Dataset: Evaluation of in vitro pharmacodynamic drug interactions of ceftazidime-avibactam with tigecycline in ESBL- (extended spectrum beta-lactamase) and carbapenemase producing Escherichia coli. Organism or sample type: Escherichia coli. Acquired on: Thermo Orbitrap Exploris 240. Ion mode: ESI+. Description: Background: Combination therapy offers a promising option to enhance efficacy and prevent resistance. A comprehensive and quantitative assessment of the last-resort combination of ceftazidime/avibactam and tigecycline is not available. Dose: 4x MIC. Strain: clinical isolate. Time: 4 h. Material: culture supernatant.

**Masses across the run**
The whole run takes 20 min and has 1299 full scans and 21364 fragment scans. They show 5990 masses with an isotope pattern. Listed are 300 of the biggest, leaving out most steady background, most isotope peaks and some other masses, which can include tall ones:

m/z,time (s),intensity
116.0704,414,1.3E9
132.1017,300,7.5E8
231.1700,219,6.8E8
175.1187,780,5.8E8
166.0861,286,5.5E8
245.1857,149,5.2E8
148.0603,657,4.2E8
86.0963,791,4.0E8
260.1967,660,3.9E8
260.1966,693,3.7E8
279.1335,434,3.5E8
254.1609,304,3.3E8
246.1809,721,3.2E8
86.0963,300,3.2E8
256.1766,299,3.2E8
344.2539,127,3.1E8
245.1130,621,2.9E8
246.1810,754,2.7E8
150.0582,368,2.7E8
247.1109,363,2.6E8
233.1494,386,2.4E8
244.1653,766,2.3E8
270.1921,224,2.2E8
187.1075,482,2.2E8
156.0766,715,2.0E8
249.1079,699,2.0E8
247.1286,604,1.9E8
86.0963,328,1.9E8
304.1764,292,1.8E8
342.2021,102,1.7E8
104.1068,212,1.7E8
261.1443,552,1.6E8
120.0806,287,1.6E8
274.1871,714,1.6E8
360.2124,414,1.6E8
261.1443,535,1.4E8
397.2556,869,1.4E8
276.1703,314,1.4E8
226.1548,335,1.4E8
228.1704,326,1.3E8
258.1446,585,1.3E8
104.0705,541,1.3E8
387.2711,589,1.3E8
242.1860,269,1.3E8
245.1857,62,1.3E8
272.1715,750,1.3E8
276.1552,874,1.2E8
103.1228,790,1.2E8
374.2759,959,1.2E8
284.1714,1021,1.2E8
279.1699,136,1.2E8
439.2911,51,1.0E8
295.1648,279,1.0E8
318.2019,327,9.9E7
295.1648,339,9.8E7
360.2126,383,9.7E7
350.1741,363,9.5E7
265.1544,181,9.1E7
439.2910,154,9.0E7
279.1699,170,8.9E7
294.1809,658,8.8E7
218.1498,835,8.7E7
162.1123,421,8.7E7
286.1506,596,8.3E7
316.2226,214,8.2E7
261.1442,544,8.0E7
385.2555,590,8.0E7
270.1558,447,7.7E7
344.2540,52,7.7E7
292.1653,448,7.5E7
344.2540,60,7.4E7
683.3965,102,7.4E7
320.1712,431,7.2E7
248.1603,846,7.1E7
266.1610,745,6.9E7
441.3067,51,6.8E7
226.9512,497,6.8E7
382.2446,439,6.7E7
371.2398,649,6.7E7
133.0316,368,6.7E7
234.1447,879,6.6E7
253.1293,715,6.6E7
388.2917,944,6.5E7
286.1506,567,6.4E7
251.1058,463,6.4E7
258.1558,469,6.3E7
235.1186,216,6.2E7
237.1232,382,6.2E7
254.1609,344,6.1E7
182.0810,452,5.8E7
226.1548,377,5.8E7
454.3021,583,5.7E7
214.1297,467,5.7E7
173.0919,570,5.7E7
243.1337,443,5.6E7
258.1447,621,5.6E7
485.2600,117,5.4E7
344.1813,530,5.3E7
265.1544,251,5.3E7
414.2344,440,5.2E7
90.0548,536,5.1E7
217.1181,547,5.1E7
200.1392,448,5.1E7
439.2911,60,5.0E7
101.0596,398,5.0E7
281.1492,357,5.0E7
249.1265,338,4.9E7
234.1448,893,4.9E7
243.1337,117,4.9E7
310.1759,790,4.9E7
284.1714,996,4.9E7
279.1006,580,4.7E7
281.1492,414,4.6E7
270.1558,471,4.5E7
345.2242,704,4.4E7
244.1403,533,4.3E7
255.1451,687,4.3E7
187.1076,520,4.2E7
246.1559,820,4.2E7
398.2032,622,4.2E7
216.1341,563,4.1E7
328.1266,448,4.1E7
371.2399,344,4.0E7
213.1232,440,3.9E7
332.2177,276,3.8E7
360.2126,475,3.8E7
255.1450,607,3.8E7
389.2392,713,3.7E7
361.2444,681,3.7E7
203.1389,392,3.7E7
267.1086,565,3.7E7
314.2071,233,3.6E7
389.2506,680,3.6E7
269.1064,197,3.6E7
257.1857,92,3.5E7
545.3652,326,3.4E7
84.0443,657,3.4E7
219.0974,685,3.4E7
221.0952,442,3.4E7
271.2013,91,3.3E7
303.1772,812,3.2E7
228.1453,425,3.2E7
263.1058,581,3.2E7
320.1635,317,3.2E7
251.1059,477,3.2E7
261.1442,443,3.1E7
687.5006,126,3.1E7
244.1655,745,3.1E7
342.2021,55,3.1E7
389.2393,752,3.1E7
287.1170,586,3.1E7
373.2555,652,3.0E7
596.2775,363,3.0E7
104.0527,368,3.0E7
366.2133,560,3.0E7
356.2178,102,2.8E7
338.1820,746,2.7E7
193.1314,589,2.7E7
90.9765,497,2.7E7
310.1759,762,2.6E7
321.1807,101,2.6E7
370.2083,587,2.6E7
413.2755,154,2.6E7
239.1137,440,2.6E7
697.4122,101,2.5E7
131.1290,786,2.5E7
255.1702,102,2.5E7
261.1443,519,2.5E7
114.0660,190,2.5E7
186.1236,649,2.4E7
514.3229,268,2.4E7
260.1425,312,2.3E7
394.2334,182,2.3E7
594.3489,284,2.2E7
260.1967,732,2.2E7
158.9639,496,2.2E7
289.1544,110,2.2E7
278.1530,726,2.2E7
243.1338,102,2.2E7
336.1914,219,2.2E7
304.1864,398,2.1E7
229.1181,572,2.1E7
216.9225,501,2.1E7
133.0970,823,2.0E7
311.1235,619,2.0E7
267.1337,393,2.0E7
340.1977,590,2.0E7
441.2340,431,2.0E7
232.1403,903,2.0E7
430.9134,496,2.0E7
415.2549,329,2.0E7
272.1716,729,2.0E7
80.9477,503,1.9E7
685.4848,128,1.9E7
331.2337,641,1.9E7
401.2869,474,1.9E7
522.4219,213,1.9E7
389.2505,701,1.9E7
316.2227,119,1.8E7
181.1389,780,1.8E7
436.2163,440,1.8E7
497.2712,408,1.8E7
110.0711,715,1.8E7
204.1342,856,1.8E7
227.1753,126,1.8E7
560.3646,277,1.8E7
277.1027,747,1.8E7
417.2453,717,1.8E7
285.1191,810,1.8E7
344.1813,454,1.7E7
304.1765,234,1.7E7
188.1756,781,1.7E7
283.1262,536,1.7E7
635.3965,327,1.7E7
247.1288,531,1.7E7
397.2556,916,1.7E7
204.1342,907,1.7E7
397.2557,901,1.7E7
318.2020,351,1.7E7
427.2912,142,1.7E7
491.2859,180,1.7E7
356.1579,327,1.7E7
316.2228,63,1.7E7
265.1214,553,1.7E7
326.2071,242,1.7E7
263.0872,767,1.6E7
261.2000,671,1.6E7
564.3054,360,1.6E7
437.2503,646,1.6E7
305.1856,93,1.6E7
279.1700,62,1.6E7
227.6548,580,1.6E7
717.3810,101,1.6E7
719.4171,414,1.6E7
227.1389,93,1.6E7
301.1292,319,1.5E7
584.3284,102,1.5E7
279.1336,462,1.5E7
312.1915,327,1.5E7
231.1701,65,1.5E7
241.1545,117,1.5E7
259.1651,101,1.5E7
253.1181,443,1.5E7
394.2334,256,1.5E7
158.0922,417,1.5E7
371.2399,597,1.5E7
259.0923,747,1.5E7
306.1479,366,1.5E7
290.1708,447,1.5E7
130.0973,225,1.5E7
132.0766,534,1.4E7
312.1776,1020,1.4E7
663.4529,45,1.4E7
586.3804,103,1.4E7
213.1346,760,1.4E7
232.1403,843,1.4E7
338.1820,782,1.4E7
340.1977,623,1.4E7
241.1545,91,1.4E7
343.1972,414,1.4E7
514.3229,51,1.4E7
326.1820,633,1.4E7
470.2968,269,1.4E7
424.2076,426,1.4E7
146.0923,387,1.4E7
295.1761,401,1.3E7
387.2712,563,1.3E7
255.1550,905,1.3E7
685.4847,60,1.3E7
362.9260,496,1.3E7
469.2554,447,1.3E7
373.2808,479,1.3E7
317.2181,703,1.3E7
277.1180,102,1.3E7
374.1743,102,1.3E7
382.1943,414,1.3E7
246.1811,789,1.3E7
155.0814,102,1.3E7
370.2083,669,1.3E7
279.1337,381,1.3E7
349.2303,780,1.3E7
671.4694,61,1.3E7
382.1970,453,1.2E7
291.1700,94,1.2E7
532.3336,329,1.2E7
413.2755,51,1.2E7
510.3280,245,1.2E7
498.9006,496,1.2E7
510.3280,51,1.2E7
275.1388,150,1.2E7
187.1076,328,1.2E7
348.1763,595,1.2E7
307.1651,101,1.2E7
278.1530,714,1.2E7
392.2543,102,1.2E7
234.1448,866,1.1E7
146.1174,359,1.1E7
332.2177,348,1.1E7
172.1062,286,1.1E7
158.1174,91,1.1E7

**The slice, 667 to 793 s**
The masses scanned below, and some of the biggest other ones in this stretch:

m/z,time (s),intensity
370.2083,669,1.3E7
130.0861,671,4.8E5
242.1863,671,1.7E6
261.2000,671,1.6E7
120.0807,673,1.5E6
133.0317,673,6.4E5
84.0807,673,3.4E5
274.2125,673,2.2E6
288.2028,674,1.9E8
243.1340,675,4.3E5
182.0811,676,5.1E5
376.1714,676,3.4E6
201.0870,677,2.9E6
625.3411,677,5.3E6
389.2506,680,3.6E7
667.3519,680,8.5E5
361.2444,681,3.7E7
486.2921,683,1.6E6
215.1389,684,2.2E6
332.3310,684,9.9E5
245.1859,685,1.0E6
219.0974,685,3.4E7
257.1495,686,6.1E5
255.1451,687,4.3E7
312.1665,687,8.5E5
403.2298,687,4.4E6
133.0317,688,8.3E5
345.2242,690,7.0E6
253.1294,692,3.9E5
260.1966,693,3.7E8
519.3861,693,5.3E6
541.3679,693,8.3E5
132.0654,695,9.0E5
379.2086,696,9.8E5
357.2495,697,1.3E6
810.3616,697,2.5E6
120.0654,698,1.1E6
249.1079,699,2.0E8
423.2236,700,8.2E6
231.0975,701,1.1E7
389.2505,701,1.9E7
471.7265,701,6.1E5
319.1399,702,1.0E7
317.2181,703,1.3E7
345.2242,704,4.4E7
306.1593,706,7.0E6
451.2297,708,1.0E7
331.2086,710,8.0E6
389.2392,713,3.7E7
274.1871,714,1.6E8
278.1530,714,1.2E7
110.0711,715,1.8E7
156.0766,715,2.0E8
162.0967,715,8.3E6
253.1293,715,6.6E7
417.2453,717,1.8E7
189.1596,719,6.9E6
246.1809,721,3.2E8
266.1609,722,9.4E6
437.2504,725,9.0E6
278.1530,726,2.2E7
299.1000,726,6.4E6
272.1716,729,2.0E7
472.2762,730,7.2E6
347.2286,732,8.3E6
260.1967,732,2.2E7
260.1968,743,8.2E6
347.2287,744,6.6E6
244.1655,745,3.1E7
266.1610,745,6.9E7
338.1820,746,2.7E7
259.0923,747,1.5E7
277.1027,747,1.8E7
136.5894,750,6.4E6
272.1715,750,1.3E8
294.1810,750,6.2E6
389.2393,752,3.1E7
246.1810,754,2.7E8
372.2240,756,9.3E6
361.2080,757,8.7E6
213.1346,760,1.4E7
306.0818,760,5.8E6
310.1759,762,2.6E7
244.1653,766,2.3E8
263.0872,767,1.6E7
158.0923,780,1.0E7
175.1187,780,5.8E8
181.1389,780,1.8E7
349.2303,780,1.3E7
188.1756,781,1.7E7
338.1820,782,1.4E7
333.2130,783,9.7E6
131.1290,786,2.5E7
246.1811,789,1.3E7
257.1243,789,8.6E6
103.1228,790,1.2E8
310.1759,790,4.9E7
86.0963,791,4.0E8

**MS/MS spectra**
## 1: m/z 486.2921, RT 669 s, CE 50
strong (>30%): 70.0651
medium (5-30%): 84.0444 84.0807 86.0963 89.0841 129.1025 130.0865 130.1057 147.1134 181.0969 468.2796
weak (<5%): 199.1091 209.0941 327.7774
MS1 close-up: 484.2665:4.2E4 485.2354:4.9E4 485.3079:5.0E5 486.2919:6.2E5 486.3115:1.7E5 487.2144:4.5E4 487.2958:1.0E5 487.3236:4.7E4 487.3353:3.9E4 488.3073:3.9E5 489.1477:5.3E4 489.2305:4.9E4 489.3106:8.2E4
C22H40N5O7+; most likely C22H39N5O7 as [M+H]+. No structure assigned. Likely class: Polypeptides.
Fragment ions:
181.0969 = C9H13N2O2+
147.1134 = C6H15N2O2+
130.0865 = C6H12NO2+
129.1025 = C6H13N2O+
86.0963 = C5H12N+
84.0807 = C5H10N+
84.0444 = C4H6NO+
70.0651 = C4H8N+

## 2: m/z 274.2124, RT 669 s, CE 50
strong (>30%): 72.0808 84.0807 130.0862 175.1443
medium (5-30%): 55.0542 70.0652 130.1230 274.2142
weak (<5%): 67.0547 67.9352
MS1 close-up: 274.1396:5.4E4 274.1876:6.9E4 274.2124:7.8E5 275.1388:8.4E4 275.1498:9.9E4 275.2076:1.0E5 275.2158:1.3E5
C13H28N3O3+; most likely C13H27N3O3 as [M+H]+. No structure assigned. Likely class: Carboxylic acids and derivatives.
Fragment ions:
274.2142 = precursor
175.1443 = C8H19N2O2+ loss of C5H9NO
130.1230 = C7H16NO+
130.0862 = C6H12NO2+
84.0807 = C5H10N+
72.0808 = C4H10N+
70.0652 = C4H8N+
67.0547 = C5H7+
55.0542 = C4H7+
Structure candidates for C13H27N3O3 [M+H]+, most likely first:
CC(C)C(N)C(=O)NC(CCCCN(C)C)C(=O)O (in silico) 19%
none of these 81%

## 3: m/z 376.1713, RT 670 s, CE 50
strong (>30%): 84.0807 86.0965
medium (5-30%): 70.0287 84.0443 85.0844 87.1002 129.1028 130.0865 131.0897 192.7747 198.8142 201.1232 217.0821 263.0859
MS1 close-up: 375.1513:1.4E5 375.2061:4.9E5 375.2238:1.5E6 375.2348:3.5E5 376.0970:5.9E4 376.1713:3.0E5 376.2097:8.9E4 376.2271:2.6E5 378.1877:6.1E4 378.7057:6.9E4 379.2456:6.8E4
C15H26N3O8+; most likely C15H25N3O8 as [M+H]+. No structure assigned.
Fragment ions:
217.0821 = C8H13N2O5+
201.1232 = C9H17N2O3+
130.0865 = C6H12NO2+
129.1028 = C6H13N2O+
86.0965 = C5H12N+
84.0807 = C5H10N+
84.0443 = C4H6NO+
70.0287 = C3H4NO+
Structure candidates for C15H25N3O8 [M+H]+, most likely first:
Leu-Asp-Glu, CC(C)CC(N)C(=O)NC(CC(=O)O)C(=O)NC(CCC(=O)O)C(=O)O 13%
Ile-Asp-Glu, CCC(C)C(N)C(=O)NC(CC(=O)O)C(=O)NC(CCC(=O)O)C(=O)O 8%
none of these 79%

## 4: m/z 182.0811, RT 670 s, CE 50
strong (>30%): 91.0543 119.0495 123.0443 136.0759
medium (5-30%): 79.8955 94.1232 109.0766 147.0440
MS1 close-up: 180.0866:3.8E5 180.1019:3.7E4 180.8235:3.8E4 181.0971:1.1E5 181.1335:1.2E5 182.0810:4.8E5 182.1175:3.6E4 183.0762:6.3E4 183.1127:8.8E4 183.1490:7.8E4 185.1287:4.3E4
Level 2: Tyrosine | C9H11NO3 | [M+H]+ | O=C(O)C(N)Cc1ccc(O)cc1. (Organic acids and derivatives / Carboxylic acids and derivatives).
Fragment ions:
147.0440 = C9H7O2+ loss of H2O + NH3
136.0759 = C8H10NO+ tyrosine immonium
123.0443 = C7H7O2+ loss of C2H5NO
119.0495 = C8H7O+ loss of CH5NO2
91.0543 = C7H7+ benzyl/tropylium

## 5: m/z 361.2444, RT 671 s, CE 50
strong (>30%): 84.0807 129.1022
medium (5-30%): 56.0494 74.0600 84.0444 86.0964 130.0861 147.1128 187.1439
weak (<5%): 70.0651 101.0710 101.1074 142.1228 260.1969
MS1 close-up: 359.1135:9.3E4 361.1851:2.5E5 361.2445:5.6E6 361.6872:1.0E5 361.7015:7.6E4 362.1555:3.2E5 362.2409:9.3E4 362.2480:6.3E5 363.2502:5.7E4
C16H33N4O5+; most likely C16H32N4O5 as [M+H]+. No structure assigned. Likely class: Polypeptides.
Fragment ions:
187.1439 = C9H19N2O2+
147.1128 = C6H15N2O2+
130.0861 = C6H12NO2+
129.1022 = C6H13N2O+
101.0710 = C4H9N2O+
86.0964 = C5H12N+
84.0807 = C5H10N+
84.0444 = C4H6NO+
74.0600 = C3H8NO+
56.0494 = C3H6N+
Structure candidates for C16H32N4O5 [M+H]+, most likely first:
Thr-Lys-Leu, CC(C)CC(NC(=O)C(CCCCN)NC(=O)C(N)C(C)O)C(=O)O 27%
Thr-Lys-Ile, CCC(C)C(NC(=O)C(CCCCN)NC(=O)C(N)C(C)O)C(=O)O 5%
none of these 68%

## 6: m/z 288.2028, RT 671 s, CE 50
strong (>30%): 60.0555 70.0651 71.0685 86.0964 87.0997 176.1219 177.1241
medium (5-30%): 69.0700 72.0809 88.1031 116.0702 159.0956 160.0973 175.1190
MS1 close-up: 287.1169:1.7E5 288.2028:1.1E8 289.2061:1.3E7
C12H26N5O3+; most likely C12H25N5O3 as [M+H]+. No structure assigned. Likely class: Carboxylic acids and derivatives.
Fragment ions:
177.1241 = C7H17N2O3+
175.1190 = C6H15N4O2+
160.0973 = C7H14NO3+
116.0702 = C5H10NO2+
86.0964 = C5H12N+
72.0809 = C4H10N+
70.0651 = C4H8N+
69.0700 = C5H9+

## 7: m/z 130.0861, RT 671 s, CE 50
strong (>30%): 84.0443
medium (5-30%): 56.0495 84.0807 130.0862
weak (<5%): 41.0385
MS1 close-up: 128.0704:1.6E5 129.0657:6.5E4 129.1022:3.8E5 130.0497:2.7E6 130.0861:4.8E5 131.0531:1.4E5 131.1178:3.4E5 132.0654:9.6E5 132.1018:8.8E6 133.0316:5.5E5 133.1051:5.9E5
The ion is C6H12NO2+. May be an in-source fragment.
Fragment ions:
130.0862 = precursor
84.0807 = C5H10N+ loss of CH2O2
84.0443 = C4H6NO+ loss of C2H6O
56.0495 = C3H6N+ loss of C3H6O2

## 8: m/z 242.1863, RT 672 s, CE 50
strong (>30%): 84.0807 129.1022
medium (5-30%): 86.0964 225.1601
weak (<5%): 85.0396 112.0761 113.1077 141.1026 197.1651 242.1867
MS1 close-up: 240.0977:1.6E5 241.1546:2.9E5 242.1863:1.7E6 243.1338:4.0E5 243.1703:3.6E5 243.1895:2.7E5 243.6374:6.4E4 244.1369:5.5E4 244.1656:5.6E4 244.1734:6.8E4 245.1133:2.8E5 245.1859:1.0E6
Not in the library, but it fragments like H-Lys-Leu-OH (CC(C)CC(NC(=O)C(N)CCCCN)C(=O)O) offset by -18.0106 = -H2O. That gives C12H24N3O2+. Suggests water lost: an anhydro form, or an in-source dehydration ion of the same compound. The scaffold is a hypothesis.
Fragment ions:
242.1867 = precursor
225.1601 = C12H21N2O2+ loss of NH3
197.1651 = C11H21N2O+ loss of CH3NO
129.1022 = C6H13N2O+
112.0761 = C6H10NO+
86.0964 = C5H12N+
84.0807 = C5H10N+

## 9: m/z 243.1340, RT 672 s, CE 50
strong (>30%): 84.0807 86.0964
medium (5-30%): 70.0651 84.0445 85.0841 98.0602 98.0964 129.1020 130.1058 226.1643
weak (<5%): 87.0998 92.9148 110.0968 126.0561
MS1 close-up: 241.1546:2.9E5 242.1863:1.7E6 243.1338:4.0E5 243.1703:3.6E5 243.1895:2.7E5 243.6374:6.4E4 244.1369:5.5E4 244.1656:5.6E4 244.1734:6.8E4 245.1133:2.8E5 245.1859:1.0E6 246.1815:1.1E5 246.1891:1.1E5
The ion is C11H19N2O4+. May be an in-source fragment.
Fragment ions:
129.1020 = C6H13N2O+
110.0968 = C7H12N+
98.0964 = C6H12N+
98.0602 = C5H8NO+
86.0964 = C5H12N+
84.0807 = C5H10N+
84.0445 = C4H6NO+
70.0651 = C4H8N+

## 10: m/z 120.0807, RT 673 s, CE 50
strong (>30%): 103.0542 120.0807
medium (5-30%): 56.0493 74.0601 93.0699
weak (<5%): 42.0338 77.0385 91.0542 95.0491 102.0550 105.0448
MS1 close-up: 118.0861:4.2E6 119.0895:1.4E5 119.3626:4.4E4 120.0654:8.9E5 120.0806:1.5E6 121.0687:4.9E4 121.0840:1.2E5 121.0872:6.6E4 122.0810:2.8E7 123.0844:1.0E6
The ion is C8H10N+. May be an in-source fragment.
Fragment ions:
120.0807 = precursor
103.0542 = C8H7+ loss of NH3
93.0699 = C7H9+ loss of HCN
91.0542 = C7H7+ loss of CH3N
77.0385 = C6H5+ loss of C2H5N
56.0493 = C3H6N+ loss of C5H4

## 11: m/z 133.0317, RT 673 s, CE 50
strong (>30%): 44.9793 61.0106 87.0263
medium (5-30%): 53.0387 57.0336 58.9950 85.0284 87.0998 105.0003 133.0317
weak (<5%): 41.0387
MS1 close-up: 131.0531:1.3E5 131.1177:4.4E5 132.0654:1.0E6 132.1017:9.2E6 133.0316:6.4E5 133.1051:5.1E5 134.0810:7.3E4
The ion is C5H9O2S+.
Fragment ions:
133.0317 = precursor
105.0003 = C3H5O2S+ loss of C2H4
87.0263 = C4H7S+ loss of CH2O2
85.0284 = C4H5O2+ loss of CH4S
61.0106 = C2H5S+ loss of C3H4O2
58.9950 = C2H3S+ loss of C3H6O2
57.0336 = C3H5O+ loss of C2H4OS
53.0387 = C4H5+ loss of CH4O2S
44.9793 = CHS+ loss of C4H8O2
41.0387 = C3H5+ loss of C2H4O2S

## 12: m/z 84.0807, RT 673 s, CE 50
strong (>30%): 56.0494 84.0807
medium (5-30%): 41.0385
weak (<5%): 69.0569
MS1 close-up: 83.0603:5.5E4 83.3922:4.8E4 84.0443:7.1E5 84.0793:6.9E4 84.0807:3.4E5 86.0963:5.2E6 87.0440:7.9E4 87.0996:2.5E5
C5H10N+; most likely C5H9N as [M+H]+. No structure assigned.
Fragment ions:
84.0807 = precursor
56.0494 = C3H6N+ loss of C2H4
41.0385 = C3H5+ loss of C2H5N
Structure candidates for C5H9N [M+H]+, most likely first:
Pentanenitrile, CCCCC#N 18%
2-Methylbutyronitrile, CCC(C)C#N 4%
none of these 78%

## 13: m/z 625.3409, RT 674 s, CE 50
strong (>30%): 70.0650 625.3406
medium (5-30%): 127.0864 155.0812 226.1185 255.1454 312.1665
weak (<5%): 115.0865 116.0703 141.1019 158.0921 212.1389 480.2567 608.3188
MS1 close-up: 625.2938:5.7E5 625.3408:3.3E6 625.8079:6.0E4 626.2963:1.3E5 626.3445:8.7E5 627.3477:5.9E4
The ion is C26H45N10O8+. Likely class: Polypeptides.
Fragment ions:
625.3406 = precursor
312.1665 = C13H22N5O4+
255.1454 = C11H19N4O3+
226.1185 = C10H16N3O3+
155.0812 = C7H11N2O2+
127.0864 = C6H11N2O+
115.0865 = C5H11N2O+
70.0650 = C4H8N+

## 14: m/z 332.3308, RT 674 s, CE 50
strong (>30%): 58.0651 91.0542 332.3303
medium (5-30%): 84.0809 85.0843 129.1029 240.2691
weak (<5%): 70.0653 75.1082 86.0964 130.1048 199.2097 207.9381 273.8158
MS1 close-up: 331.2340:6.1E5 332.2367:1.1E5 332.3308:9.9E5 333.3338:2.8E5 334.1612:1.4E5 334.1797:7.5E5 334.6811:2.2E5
The ion is C23H42N+. Likely class: Benzene and substituted derivatives.
Fragment ions:
332.3303 = precursor
240.2691 = C16H34N+ loss of C7H8
91.0542 = C7H7+
84.0809 = C5H10N+
58.0651 = C3H8N+

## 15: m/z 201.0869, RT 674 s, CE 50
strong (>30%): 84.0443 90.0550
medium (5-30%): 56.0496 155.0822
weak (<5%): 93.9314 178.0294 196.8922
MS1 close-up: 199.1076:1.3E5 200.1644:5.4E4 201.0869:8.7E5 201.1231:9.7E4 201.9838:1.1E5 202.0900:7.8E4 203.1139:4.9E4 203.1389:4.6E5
The ion is C8H13N2O4+. Likely class: Carboxylic acids and derivatives.
Fragment ions:
155.0822 = C7H11N2O2+ loss of CH2O2
90.0550 = C3H8NO2+
84.0443 = C4H6NO+
56.0496 = C3H6N+
Structure candidates, most likely first:
2-[[(2S)-5-oxopyrrolidine-2-carbonyl]amino]propanoic acid, CC(NC(=O)C1CCC(=O)N1)C(=O)O as [M+H]+ 39%
r-glutamyl alanine, CC(NC(=O)C(N)CCC(=O)O)C(=O)O as [M+H-H2O]+ 10%
none of these 51%

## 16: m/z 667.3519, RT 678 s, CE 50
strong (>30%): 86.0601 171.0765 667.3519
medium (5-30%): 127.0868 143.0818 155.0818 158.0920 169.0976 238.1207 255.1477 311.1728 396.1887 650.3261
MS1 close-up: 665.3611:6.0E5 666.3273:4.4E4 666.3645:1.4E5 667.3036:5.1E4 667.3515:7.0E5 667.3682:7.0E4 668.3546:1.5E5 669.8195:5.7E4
Neutral losses: NH3 to 650.3261. Small ions: 171.0765 C7H11N2O3+, 169.0976 C8H13N2O2+, 158.0920 C6H12N3O2+, 155.0818 C7H11N2O2+, 143.0818 C6H11N2O2+, 127.0868 C6H11N2O+, 86.0601 C4H8NO+. Formula candidates: C36H51N4O6S+, score 0.26.

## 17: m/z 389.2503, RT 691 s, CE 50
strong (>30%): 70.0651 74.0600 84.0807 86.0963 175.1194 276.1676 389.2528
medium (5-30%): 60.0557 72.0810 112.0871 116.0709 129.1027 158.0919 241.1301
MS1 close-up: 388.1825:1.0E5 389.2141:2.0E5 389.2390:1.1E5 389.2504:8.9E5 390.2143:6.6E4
Tentatively Ile-Thr-Arg, CCC(C)C(N)C(=O)NC(C(=O)NC(CCCN=C(N)N)C(=O)O)C(C)O or a related isomer (C16H32N6O5, [M+H]+). Likely class: Polypeptides.
Fragment ions:
389.2528 = precursor
241.1301 = C10H17N4O3+
175.1194 = C6H15N4O2+
158.0919 = C6H12N3O2+
129.1027 = C6H13N2O+
116.0709 = C5H10NO2+
112.0871 = C5H10N3+
86.0963 = C5H12N+
84.0807 = C5H10N+
74.0600 = C3H8NO+
72.0810 = C4H10N+
70.0651 = C4H8N+
Structure candidates for C16H32N6O5 [M+H]+, most likely first:
Ile-Thr-Arg, CCC(C)C(N)C(=O)NC(C(=O)NC(CCCN=C(N)N)C(=O)O)C(C)O 33%
leucylthreonylarginine, CC(C)CC(N)C(=O)NC(C(=O)NC(CCCN=C(N)N)C(=O)O)C(C)O 3%
none of these 64%

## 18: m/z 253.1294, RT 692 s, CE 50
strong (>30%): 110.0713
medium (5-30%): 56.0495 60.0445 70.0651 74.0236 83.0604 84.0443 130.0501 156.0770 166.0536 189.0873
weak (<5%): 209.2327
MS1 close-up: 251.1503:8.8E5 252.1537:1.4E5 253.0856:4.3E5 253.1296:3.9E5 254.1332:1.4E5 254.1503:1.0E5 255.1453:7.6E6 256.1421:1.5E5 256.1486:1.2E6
Small ions: 156.0770 C6H10N3O2+, 130.0501 C5H8NO3+, 110.0713 C5H8N3+, 84.0443 C4H6NO+, 83.0604 C4H7N2+, 74.0236 C2H4NO2+, 70.0651 C4H8N+, 60.0445 C2H6NO+, 56.0495 C3H6N+. Possible markers: 110.0713 (histidine immonium). The spectrum may be mixed.

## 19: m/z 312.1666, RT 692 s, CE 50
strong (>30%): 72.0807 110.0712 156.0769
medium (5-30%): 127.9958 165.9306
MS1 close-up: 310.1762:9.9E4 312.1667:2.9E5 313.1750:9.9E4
C13H22N5O4+; most likely C13H21N5O4 as [M+H]+. No structure assigned.
Fragment ions:
156.0769 = C6H10N3O2+
110.0712 = C5H8N3+
72.0807 = C4H10N+
Structure candidates for C13H21N5O4 [M+H]+, most likely first:
CCCC(N)C(=O)NCC(=O)NC(Cc1cnc[nH]1)C(=O)O (in silico) 7%
CC(C)C(NC(=O)CN)C(=O)NC(Cc1cnc[nH]1)C(=O)O 6%
CC(C)C(N)C(=O)NCC(=O)NC(Cc1cnc[nH]1)C(=O)O 6%
none of these 81%

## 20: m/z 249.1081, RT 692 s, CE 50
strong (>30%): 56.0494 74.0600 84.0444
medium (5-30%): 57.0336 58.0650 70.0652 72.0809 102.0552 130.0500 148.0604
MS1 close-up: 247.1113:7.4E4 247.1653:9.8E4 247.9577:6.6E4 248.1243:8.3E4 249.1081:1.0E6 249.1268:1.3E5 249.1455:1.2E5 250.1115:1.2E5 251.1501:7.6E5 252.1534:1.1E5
Likely Thr-Glu, CC(O)C(N)C(=O)NC(CCC(=O)O)C(=O)O or a close isomer (C9H16N2O6, [M+H]+). Likely class: Carboxylic acids and derivatives.
Fragment ions:
148.0604 = C5H10NO4+
130.0500 = C5H8NO3+
102.0552 = C4H8NO2+
84.0444 = C4H6NO+
74.0600 = C3H8NO+
72.0809 = C4H10N+
70.0652 = C4H8N+
58.0650 = C3H8N+
57.0336 = C3H5O+
56.0494 = C3H6N+

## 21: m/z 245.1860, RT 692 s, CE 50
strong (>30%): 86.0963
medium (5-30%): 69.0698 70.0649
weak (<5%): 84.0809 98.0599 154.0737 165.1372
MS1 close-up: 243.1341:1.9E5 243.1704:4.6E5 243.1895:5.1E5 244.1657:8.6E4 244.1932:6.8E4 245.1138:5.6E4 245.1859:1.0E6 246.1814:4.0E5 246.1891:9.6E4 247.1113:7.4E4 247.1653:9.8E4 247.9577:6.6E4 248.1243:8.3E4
Tentatively H-Leu-Ile-OH, CCC(C)C(NC(=O)C(N)CC(C)C)C(=O)O or a related isomer (C12H24N2O3, [M+H]+). Likely class: Carboxylic acids and derivatives.
Fragment ions:
86.0963 = C5H12N+
84.0809 = C5H10N+
70.0649 = C4H8N+
69.0698 = C5H9+

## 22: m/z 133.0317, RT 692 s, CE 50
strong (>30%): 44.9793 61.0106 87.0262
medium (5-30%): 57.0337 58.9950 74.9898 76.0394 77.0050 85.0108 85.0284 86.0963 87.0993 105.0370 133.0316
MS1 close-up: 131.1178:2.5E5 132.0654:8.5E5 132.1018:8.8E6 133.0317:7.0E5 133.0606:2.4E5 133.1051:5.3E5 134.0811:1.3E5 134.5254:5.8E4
C5H9O2S+; most likely C5H8O2S as [M+H]+. No structure assigned. The spectrum may be mixed.
Fragment ions:
133.0316 = precursor
105.0370 = C4H9OS+ loss of CO
87.0262 = C4H7S+ loss of CH2O2
85.0284 = C4H5O2+ loss of CH4S
85.0108 = C4H5S+ loss of CH4O2
77.0050 = C2H5OS+ loss of C3H4O
74.9898 = C2H3OS+ loss of C3H6O
61.0106 = C2H5S+ loss of C3H4O2
58.9950 = C2H3S+ loss of C3H6O2
57.0337 = C3H5O+ loss of C2H4OS
44.9793 = CHS+ loss of C4H8O2
Structure candidates for C5H8O2S [M+H]+, most likely first:
3-methylsulfanyloxolan-2-one, CSC1CCOC1=O 19%
none of these 81%

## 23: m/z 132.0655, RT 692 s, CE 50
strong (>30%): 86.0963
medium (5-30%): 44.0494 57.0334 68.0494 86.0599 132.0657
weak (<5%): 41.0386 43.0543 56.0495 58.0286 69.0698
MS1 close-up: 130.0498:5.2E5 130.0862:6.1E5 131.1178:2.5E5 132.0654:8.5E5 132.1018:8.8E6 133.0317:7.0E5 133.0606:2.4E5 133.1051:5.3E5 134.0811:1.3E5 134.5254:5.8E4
The ion is C5H10NO3+. Much of the strong signal is not assigned to this ion. The spectrum may be mixed.

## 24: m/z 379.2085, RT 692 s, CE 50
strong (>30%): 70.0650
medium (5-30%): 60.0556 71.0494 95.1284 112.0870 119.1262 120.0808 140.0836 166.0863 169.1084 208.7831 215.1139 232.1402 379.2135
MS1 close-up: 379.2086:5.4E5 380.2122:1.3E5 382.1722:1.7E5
Tentatively Arg-Gly-Phe, NC(N)=NCCCC(N)C(=O)NCC(=O)NC(Cc1ccccc1)C(=O)O or a related isomer (C17H26N6O4, [M+H]+). Likely class: Polypeptides.
Fragment ions:
232.1402 = C8H18N5O3+
215.1139 = C8H15N4O3+
169.1084 = C7H13N4O+
166.0863 = C9H12NO2+
120.0808 = C8H10N+
112.0870 = C5H10N3+
71.0494 = C4H7O+
70.0650 = C4H8N+

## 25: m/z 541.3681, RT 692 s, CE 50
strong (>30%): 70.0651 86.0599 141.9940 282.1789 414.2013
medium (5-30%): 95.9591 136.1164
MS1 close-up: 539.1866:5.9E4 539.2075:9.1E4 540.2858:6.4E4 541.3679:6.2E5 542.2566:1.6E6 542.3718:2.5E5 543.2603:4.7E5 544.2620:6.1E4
Tentatively H-Lys-Leu-OH, CC(C)CC(NC(=O)C(N)CCCCN)C(=O)O or a related isomer (C12H25N3O3, [2M+Na]+). Likely class: Carboxylic acids and derivatives. This ion alone may not settle the call.
Fragment ions:
282.1789 = C12H25N3NaO3+
86.0599 = C4H8NO+
70.0651 = C4H8N+

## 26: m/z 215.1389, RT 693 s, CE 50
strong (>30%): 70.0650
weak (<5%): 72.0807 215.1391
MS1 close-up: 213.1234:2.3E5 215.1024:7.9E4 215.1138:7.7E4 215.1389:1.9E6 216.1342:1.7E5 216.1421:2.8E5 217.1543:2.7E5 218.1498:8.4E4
Likely H-Pro-Val-OH, CC(C)C(NC(=O)C1CCCN1)C(=O)O or a close isomer (C10H18N2O3, [M+H]+). Likely class: Carboxylic acids and derivatives.
Fragment ions:
215.1391 = precursor
70.0650 = C4H8N+

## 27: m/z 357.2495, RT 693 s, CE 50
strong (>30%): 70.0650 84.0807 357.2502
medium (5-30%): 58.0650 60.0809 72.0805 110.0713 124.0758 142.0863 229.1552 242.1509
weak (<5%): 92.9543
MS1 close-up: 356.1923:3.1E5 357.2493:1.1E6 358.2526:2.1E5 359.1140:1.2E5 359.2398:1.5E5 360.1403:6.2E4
C17H33N4O4+; most likely C17H32N4O4 as [M+H]+. No structure assigned.
Fragment ions:
357.2502 = precursor
229.1552 = C11H21N2O3+
142.0863 = C7H12NO2+
124.0758 = C7H10NO+
110.0713 = C5H8N3+
84.0807 = C5H10N+
72.0805 = C4H10N+
70.0650 = C4H8N+
60.0809 = C3H10N+
58.0650 = C3H8N+

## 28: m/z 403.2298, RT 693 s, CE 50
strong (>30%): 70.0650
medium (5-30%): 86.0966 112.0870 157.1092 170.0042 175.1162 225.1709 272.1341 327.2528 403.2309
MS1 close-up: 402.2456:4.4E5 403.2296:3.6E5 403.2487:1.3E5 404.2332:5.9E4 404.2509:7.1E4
Tentatively Arg-Leu-Asp, CC(C)CC(NC(=O)C(N)CCCN=C(N)N)C(=O)NC(CC(=O)O)C(=O)O or a related isomer (C16H30N6O6, [M+H]+). Likely class: Polypeptides.
Fragment ions:
403.2309 = precursor
225.1709 = C11H21N4O+
112.0870 = C5H10N3+
86.0966 = C5H12N+
70.0650 = C4H8N+

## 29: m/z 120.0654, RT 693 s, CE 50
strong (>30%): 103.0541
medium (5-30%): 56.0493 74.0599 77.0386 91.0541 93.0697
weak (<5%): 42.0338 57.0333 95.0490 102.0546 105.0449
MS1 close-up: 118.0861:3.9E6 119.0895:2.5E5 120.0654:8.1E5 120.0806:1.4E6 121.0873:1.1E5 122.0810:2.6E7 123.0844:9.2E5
C4H10NO3+; most likely C4H9NO3 as [M+H]+. No structure assigned. The spectrum may be mixed.

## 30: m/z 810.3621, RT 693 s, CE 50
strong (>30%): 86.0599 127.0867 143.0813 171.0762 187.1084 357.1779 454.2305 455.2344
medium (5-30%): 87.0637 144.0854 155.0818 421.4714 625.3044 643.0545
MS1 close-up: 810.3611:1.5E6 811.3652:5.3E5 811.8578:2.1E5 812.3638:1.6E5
C34H52N9O14+; most likely C34H51N9O14 as [M+H]+. No structure assigned. A better scan would help confirm this.
Fragment ions:
625.3044 = C24H45N6O13+
455.2344 = C17H35N4O10+
357.1779 = C16H21N8O2+
187.1084 = C8H15N2O3+
171.0762 = C7H11N2O3+
155.0818 = C7H11N2O2+
143.0813 = C6H11N2O2+
127.0867 = C6H11N2O+
86.0599 = C4H8NO+

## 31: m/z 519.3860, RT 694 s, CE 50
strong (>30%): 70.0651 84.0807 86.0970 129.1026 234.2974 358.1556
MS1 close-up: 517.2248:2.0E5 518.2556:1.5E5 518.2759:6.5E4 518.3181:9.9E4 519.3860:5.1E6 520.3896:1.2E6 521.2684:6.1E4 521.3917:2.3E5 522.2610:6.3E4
Appears at about the same time as scan 25, and the two masses fit one molecule, C12H25N3O3, as [2M+Na]+ there and [2M+H]+ here. Likely H-Lys-Leu-OH, CC(C)CC(NC(=O)C(N)CCCCN)C(=O)O or a close isomer (C12H25N3O3, [2M+H]+). Likely class: Carboxylic acids and derivatives. This ion alone may not settle the call.
Fragment ions:
129.1026 = C6H13N2O+
86.0970 = C5H12N+
84.0807 = C5H10N+
70.0651 = C4H8N+

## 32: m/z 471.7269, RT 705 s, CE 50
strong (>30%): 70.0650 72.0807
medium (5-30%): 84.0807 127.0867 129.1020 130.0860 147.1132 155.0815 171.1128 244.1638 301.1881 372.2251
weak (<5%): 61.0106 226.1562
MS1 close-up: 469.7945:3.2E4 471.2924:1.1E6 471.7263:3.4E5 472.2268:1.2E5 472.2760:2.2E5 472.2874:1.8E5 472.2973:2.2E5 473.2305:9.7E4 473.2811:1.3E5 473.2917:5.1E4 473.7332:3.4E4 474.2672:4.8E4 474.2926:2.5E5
Small ions: 171.1128 C8H15N2O2+, 155.0815 C7H11N2O2+, 130.0860 C6H12NO2+, 129.1020 C6H13N2O+, 127.0867 C6H11N2O+, 84.0807 C5H10N+, 72.0807 C4H10N+, 70.0650 C4H8N+. Possible markers: 84.0807 (lysine or pipecolate immonium), 70.0650 (proline immonium). The spectrum may be mixed.

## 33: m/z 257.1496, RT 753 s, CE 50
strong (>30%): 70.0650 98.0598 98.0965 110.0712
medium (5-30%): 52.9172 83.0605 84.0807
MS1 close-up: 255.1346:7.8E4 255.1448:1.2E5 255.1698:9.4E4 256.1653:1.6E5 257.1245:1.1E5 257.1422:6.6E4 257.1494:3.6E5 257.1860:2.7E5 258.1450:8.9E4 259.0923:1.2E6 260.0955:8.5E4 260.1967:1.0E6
C12H21N2O4+; most likely C12H20N2O4 as [M+H]+. No structure assigned. Likely class: Carboxylic acids and derivatives. The spectrum may be mixed.
Fragment ions:
98.0965 = C6H12N+
98.0598 = C5H8NO+
84.0807 = C5H10N+
83.0605 = C4H7N2+
70.0650 = C4H8N+
Structure candidates for C12H20N2O4 [M+H]+, most likely first:
CCC(C)C(NC(=O)CN1CCCC1=O)C(=O)O 10%
CC(C)CC(NC(=O)C1CCCN1C=O)C(=O)O (in silico) 6%
CCC(C)C(NC(=O)C1CCCN1C=O)C(=O)O (in silico) 5%
CC(C)CC(NC(=O)CN1CCCC1=O)C(=O)O 3%
none of these 76%

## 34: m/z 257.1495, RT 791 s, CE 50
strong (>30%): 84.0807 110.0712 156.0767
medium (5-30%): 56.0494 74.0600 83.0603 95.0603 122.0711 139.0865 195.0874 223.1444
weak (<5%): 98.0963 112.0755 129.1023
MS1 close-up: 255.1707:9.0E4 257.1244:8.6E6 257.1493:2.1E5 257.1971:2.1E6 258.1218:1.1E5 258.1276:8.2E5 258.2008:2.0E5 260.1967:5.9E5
The ion is C12H21N2O4+. A better scan would help confirm this. The spectrum may be mixed.

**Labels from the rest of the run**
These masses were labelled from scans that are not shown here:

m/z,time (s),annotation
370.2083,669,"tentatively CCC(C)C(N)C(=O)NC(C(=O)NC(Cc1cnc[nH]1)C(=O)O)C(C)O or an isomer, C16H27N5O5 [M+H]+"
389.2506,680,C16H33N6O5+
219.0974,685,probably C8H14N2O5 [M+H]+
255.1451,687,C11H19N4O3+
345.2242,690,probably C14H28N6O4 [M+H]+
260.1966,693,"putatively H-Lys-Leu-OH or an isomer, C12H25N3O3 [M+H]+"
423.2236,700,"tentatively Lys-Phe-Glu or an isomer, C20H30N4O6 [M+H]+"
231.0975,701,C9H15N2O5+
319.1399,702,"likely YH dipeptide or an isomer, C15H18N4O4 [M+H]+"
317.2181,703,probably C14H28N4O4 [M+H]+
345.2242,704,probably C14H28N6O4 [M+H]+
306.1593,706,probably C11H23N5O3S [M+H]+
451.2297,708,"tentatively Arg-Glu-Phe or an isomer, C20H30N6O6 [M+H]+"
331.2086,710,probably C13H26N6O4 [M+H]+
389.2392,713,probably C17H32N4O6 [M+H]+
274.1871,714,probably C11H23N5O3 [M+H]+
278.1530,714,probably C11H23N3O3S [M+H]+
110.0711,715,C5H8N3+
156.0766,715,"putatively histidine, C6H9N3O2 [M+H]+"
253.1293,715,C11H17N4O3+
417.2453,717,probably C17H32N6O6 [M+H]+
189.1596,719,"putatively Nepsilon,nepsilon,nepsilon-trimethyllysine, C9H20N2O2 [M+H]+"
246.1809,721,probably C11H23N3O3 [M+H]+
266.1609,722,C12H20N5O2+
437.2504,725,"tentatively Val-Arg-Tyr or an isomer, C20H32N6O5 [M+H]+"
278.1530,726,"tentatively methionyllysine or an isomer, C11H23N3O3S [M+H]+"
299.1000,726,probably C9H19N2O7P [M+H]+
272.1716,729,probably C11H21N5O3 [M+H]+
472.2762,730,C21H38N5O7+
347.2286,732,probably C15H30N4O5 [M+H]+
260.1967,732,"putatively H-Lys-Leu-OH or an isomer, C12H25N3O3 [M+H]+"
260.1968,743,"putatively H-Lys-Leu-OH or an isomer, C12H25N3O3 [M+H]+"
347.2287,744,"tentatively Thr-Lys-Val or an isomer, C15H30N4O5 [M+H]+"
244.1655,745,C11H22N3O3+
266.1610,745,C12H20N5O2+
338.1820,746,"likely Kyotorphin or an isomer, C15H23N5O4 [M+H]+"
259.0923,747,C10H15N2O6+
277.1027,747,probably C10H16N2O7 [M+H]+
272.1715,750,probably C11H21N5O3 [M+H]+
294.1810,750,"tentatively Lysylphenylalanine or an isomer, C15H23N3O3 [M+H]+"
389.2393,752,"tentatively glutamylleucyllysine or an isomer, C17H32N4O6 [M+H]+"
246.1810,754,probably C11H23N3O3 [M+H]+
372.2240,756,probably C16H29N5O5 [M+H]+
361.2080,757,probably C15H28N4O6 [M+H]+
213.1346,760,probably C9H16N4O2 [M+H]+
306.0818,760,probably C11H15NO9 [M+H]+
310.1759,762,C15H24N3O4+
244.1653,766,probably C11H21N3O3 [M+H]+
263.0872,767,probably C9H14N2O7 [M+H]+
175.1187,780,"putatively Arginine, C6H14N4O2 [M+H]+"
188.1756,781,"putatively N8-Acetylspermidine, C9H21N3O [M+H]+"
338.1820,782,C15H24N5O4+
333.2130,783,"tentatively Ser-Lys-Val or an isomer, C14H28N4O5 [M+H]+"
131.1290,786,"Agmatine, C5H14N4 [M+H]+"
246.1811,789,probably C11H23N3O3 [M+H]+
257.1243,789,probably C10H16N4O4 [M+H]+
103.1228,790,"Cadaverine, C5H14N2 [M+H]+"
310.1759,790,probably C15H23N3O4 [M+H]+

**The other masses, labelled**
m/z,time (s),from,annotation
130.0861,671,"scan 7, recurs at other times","C6H12NO2+ (perhaps background, or a peak's tail)"
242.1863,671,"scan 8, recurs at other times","C12H24N3O2+ (perhaps background, or a peak's tail)"
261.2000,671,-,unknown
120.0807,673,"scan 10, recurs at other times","C8H10N+ (perhaps background, or a peak's tail)"
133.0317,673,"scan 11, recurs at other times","C5H9O2S+ (perhaps background, or a peak's tail)"
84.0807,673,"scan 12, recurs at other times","probably C5H9N [M+H]+ (perhaps background, or a peak's tail)"
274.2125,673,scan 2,probably C13H27N3O3 [M+H]+
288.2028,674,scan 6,probably C12H25N5O3 [M+H]+
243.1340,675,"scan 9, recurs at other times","C11H19N2O4+ (perhaps background, or a peak's tail)"
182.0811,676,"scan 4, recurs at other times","putatively Tyrosine, C9H11NO3 [M+H]+ (perhaps background, or a peak's tail)"
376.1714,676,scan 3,probably C15H25N3O8 [M+H]+
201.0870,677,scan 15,C8H13N2O4+
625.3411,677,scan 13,C26H45N10O8+
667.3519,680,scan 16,unknown
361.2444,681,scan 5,probably C16H32N4O5 [M+H]+
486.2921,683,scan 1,probably C22H39N5O7 [M+H]+
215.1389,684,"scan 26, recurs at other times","likely H-Pro-Val-OH or an isomer, C10H18N2O3 [M+H]+ (perhaps background, or a peak's tail)"
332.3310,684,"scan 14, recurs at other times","C23H42N+ (perhaps background, or a peak's tail)"
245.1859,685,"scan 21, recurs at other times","tentatively H-Leu-Ile-OH or an isomer, C12H24N2O3 [M+H]+ (perhaps background, or a peak's tail)"
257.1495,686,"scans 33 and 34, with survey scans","probably an isotope peak of 255.1451, and not the ion that its scan alone suggests"
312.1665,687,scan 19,probably C13H21N5O4 [M+H]+
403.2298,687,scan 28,"tentatively Arg-Leu-Asp or an isomer, C16H30N6O6 [M+H]+"
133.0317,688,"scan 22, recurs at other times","probably C5H8O2S [M+H]+ (the spectrum may be mixed) (perhaps background, or a peak's tail)"
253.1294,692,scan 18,unknown
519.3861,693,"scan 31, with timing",probably [2M+H]+ of the molecule that gives 260.1966 (putatively H-Lys-Leu-OH or an isomer)
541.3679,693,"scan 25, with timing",probably [2M+Na]+ of the molecule that gives 260.1966 (putatively H-Lys-Leu-OH or an isomer)
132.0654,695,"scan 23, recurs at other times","probably C5H10NO3+ (the spectrum may be mixed) (perhaps background, or a peak's tail)"
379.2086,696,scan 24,"tentatively Arg-Gly-Phe or an isomer, C17H26N6O4 [M+H]+"
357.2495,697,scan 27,probably C17H32N4O4 [M+H]+
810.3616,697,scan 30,probably C34H51N9O14 [M+H]+
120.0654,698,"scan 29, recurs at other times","probably C4H9NO3 [M+H]+ (the spectrum may be mixed) (perhaps background, or a peak's tail)"
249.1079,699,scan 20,"likely Thr-Glu or an isomer, C9H16N2O6 [M+H]+"
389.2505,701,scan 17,"tentatively Ile-Thr-Arg or an isomer, C16H32N6O5 [M+H]+"
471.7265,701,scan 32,unknown
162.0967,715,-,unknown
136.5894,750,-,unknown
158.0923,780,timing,probably [M+H-NH3]+ of the molecule that gives 175.1187 (putatively Arginine)
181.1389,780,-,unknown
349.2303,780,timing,probably [2M+H]+ of the molecule that gives 175.1187 (putatively Arginine)
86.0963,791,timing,probably [M+H-NH3]+ of the molecule that gives 103.1228 (Cadaverine)

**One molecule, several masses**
- At 693 s, 3 masses probably come from one molecule, putatively H-Lys-Leu-OH or an isomer (C12H25N3O3): 260.1966 [M+H]+, 519.3861 [2M+H]+ and 541.3679 [2M+Na]+.
- At 780 s, 3 masses probably come from one molecule, putatively Arginine (C6H14N4O2): 175.1187 [M+H]+, 349.2303 [2M+H]+ and 158.0923 [M+H-NH3]+.
- At 790 s, 2 masses probably come from one molecule, Cadaverine (C5H14N2): 103.1228 [M+H]+ and 86.0963 [M+H-NH3]+.